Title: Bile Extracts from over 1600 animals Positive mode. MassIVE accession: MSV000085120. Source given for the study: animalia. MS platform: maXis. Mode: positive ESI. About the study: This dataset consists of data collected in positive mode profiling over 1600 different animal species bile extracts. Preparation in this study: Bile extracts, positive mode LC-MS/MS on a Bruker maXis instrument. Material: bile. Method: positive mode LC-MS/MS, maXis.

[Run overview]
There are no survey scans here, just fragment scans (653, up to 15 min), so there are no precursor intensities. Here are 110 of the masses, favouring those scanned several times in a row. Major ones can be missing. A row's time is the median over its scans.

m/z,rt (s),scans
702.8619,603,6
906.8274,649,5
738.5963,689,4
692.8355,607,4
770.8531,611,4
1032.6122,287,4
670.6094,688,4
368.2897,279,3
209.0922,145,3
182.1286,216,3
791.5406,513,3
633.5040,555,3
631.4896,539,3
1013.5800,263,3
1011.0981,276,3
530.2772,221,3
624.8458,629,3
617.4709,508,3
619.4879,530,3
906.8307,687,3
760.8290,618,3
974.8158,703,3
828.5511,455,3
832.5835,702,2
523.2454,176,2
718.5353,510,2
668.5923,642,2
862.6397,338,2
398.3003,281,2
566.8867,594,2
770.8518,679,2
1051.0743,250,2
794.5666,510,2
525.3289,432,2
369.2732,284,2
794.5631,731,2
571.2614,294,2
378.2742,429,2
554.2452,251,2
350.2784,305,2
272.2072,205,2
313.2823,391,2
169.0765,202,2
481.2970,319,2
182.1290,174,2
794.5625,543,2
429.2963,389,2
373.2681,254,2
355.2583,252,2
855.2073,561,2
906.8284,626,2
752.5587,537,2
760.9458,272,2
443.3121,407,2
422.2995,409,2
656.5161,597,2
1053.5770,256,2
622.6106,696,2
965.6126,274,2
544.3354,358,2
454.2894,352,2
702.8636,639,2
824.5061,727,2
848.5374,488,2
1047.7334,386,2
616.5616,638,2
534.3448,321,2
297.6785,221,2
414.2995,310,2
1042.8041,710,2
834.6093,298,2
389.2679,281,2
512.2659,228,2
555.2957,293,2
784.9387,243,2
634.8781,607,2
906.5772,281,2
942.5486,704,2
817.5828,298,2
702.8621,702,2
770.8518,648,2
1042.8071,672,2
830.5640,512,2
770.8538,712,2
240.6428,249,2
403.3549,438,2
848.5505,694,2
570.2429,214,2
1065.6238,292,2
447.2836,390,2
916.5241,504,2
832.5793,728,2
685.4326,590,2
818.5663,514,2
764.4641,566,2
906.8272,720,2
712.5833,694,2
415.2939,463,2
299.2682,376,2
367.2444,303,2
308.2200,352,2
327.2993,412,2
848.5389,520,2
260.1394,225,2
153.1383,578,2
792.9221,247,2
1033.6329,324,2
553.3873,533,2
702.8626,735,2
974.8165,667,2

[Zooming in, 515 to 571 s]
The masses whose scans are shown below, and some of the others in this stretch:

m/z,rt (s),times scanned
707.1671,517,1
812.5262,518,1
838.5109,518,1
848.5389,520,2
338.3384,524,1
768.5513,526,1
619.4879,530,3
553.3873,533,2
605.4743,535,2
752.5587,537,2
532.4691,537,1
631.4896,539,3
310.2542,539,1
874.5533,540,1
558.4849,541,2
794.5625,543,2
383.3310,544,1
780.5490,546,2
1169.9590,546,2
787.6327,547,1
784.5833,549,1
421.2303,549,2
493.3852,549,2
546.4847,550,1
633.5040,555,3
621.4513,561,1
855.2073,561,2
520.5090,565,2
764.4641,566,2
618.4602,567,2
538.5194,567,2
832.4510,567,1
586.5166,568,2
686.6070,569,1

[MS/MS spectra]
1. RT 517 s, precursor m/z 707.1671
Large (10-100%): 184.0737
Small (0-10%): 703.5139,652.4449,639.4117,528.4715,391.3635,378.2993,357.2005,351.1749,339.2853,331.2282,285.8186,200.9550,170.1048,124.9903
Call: Likely siloxane background ion. This scan alone may not settle the call. Estimated probability 0.93.

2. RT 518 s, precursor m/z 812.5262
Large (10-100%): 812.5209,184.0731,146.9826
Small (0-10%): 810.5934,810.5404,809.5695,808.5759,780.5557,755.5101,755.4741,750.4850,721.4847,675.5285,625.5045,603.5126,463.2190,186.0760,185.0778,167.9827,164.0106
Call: Tentative composition C47H75NO8P+. This scan alone may not settle the call. Estimated probability 0.70.
Peak assignments: 146.9826: C4H4O4P+; 164.0106: C4H7NO4P+; 812.5209: C47H75NO8P+ (precursor)

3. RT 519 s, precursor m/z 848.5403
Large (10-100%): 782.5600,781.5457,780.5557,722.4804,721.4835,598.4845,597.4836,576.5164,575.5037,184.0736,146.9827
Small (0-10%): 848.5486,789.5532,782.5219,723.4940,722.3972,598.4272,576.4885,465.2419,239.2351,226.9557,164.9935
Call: Tentative composition C45H80NNaO10P+. This ion alone may not settle the call. Estimated probability 0.57.
Peak assignments: 226.9557: C2H5NaO9P+; 239.2351: C16H31O+; 722.3972: C36H62NNaO10P+; 848.5486: C45H80NNaO10P+ (precursor)

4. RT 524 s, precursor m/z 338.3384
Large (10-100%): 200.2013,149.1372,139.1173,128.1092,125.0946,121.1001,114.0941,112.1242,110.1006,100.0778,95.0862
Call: C22H44NO+; most likely C22H43NO as [M+H]+. No structure assigned. Some main peaks are unassigned, so the spectrum may be mixed.

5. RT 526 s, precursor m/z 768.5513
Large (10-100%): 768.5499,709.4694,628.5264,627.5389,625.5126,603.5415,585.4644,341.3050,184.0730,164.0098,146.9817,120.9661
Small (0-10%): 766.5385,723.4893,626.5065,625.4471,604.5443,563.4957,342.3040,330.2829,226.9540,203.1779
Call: Tentative composition C43H79NO8P+. Estimated probability 0.84. Class: Glycerophospholipids.
Peak assignments: 164.0098: C4H7NO4P+; 203.1779: C15H23+; 341.3050: C21H41O3+; 627.5389: C41H71O4+; 723.4893: C41H72O8P+; 768.5499: C43H79NO8P+ (precursor)

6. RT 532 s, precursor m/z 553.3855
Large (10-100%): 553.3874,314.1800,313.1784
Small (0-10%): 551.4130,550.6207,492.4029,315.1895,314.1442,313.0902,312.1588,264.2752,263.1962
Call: Tentative composition C30H58NaO5S+. Estimated probability 0.71.
Peak assignments: 263.1962: C15H28NaO2+; 313.1784: C15H30NaO3S+; 553.3874: C30H58NaO5S+ (precursor)
Structure candidates for C30H58O5S [M+Na]+, most likely first: Didodecyl 3,3'-sulphinylbispropionate, CCCCCCCCCCCCOC(=O)CC[S+]([O-])CCC(=O)OCCCCCCCCCCCC (37%); not listed (63%)

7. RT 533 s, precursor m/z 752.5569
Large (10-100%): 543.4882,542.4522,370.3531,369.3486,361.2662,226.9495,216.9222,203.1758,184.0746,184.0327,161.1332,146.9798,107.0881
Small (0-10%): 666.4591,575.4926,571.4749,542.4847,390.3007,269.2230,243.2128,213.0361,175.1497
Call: C43H79NO7P+; most likely C43H78NO7P as [M+H]+. No structure assigned. Estimated probability 0.76. Class: Glycerophospholipids.
Peak assignments: 161.1332: C12H17+; 175.1497: C13H19+; 243.2128: C18H27+; 269.2230: C20H29+; 369.3486: C27H45+; 390.3007: C24H40NO3+; 571.4749: C37H63O4+

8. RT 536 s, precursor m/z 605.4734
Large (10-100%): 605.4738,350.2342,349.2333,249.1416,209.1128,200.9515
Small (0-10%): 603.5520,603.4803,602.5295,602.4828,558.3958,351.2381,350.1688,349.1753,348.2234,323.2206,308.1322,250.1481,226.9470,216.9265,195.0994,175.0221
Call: Tentative composition C35H66NaO6+. This scan alone may not settle the call. Estimated probability 0.72.
Peak assignments: 209.1128: C10H18NaO3+; 349.2333: C19H34NaO4+; 605.4738: C35H66NaO6+ (precursor)

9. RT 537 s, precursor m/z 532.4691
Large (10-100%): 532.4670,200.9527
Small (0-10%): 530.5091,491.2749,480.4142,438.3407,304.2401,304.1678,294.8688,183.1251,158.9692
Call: The ion is C32H63NNaO3+. This ion alone may not settle the call.

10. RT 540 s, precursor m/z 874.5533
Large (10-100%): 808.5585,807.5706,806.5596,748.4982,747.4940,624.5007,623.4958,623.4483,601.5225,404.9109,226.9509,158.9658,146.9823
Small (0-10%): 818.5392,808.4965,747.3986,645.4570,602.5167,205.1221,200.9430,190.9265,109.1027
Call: Tentative composition C47H82NNaO10P+. This ion alone may not settle the call. Estimated probability 0.59.
Peak assignments: 109.1027: C8H13+; 200.9430: C2H2O9P+

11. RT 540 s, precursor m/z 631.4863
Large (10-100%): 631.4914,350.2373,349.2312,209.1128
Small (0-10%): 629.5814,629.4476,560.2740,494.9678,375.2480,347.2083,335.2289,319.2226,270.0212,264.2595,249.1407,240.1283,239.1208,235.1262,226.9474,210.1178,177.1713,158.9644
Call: Tentative composition C39H67O6+. This scan alone may not settle the call. Some main peaks are unassigned, so the spectrum may be mixed.

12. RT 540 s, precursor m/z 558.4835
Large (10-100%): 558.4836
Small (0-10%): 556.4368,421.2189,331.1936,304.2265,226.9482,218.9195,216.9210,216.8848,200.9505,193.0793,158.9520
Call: Tentative composition C36H64NO3+. This scan alone may not settle the call.

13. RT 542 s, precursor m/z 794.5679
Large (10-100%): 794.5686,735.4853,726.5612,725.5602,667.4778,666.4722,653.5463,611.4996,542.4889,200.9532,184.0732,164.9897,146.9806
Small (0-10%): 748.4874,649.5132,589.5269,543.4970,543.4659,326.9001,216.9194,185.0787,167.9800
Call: Tentative composition C45H81NO8P+. Estimated probability 0.90. Class: Glycerophospholipids.
Peak assignments: 543.4970: C33H67O5+; 667.4778: C42H68O4P+; 794.5686: C45H81NO8P+ (precursor)

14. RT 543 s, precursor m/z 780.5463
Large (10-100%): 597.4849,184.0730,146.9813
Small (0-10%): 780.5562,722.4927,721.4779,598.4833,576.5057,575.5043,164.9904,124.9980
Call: Tentative composition C42H80NNaO8P+. Estimated probability 0.62. Class: Glycerophospholipids.
Peak assignments: 146.9813: C2H5NaO4P+; 721.4779: C39H71NaO8P+; 780.5562: C42H80NNaO8P+ (precursor)

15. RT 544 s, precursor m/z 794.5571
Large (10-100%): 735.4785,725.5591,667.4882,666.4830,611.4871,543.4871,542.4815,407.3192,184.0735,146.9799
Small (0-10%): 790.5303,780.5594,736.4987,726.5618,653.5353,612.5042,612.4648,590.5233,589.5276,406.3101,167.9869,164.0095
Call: Tentative composition C43H82NNaO8P+. This scan alone may not settle the call. Estimated probability 0.52.

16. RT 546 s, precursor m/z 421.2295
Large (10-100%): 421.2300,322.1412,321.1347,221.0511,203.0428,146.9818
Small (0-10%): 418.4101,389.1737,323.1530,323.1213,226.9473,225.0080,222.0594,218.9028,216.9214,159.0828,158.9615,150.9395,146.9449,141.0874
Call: The ion is C18H39NaO7P+. This ion alone may not settle the call.

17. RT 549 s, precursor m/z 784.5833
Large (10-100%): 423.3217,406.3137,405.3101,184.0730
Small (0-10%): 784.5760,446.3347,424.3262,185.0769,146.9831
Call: C44H83NO8P+; most likely C44H82NO8P as [M+H]+. No structure assigned. Estimated probability 0.95. Class: Glycerophospholipids.

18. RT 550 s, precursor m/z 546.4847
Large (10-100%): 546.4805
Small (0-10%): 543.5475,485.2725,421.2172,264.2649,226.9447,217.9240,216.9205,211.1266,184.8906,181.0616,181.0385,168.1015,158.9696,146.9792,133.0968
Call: Tentative composition C33H65NNaO3+. This ion alone may not settle the call.

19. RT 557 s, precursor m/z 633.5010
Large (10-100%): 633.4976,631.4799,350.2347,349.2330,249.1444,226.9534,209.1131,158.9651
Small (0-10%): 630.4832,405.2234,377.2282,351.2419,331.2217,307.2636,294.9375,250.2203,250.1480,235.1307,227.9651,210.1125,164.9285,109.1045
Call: Tentative composition C37H70NaO6+. This scan alone may not settle the call. Estimated probability 0.70.
Peak assignments: 209.1131: C10H18NaO3+; 249.1444: C13H22NaO3+; 349.2330: C19H34NaO4+; 377.2282: C20H34NaO5+

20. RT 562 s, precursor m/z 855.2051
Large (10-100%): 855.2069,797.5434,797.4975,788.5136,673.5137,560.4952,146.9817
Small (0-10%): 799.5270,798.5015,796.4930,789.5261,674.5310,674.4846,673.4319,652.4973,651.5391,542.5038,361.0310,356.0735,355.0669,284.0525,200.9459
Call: Tentative composition C42H40NaO18+. This scan alone may not settle the call.

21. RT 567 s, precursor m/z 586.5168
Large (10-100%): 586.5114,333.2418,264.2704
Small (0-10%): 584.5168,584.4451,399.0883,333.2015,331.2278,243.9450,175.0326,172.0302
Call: Tentative composition C36H69NNaO3+. This ion alone may not settle the call.

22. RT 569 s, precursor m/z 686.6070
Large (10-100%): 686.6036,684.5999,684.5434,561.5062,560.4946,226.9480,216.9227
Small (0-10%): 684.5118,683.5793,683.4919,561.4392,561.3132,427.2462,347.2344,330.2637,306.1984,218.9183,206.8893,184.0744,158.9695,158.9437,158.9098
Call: Likely inorganic or metal-containing ion. This scan alone may not settle the call. Estimated probability 0.77.

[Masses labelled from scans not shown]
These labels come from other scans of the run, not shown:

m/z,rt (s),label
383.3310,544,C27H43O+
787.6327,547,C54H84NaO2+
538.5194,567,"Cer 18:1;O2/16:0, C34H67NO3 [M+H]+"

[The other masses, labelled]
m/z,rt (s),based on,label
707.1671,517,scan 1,probably a siloxane background ion
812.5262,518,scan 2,tentatively C47H75NO8P+
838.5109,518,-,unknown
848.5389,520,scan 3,tentatively C45H80NNaO10P+
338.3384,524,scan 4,probably C22H43NO [M+H]+ (the spectrum may be mixed)
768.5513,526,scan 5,tentatively C43H79NO8P+
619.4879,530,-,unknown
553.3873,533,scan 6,tentatively C30H58NaO5S+
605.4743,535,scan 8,tentatively C35H66NaO6+
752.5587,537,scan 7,probably C43H78NO7P [M+H]+
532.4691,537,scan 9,probably C32H63NNaO3+
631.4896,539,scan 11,tentatively C39H67O6+ (the spectrum may be mixed)
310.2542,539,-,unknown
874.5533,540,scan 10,tentatively C47H82NNaO10P+
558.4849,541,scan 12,tentatively C36H64NO3+
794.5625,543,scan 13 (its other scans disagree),tentatively C45H81NO8P+
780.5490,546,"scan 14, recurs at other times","tentatively C42H80NNaO8P+ (perhaps background, or a peak's tail)"
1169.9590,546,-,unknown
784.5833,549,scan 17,probably C44H82NO8P [M+H]+
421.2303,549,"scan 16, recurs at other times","probably C18H39NaO7P+ (perhaps background, or a peak's tail)"
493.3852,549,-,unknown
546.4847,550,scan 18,tentatively C33H65NNaO3+
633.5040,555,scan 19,tentatively C37H70NaO6+
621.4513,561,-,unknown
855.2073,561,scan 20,tentatively C42H40NaO18+
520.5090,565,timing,probably [M+H-H2O]+ of the molecule that gives 538.5194 (Cer 18:1;O2/16:0)
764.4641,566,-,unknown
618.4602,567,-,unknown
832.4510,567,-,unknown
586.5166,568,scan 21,tentatively C36H69NNaO3+
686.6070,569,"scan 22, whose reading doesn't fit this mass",unknown

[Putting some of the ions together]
- At 567 s, 2 masses probably come from one molecule, Cer 18:1;O2/16:0 (C34H67NO3): 538.5194 [M+H]+ and 520.5090 [M+H-H2O]+.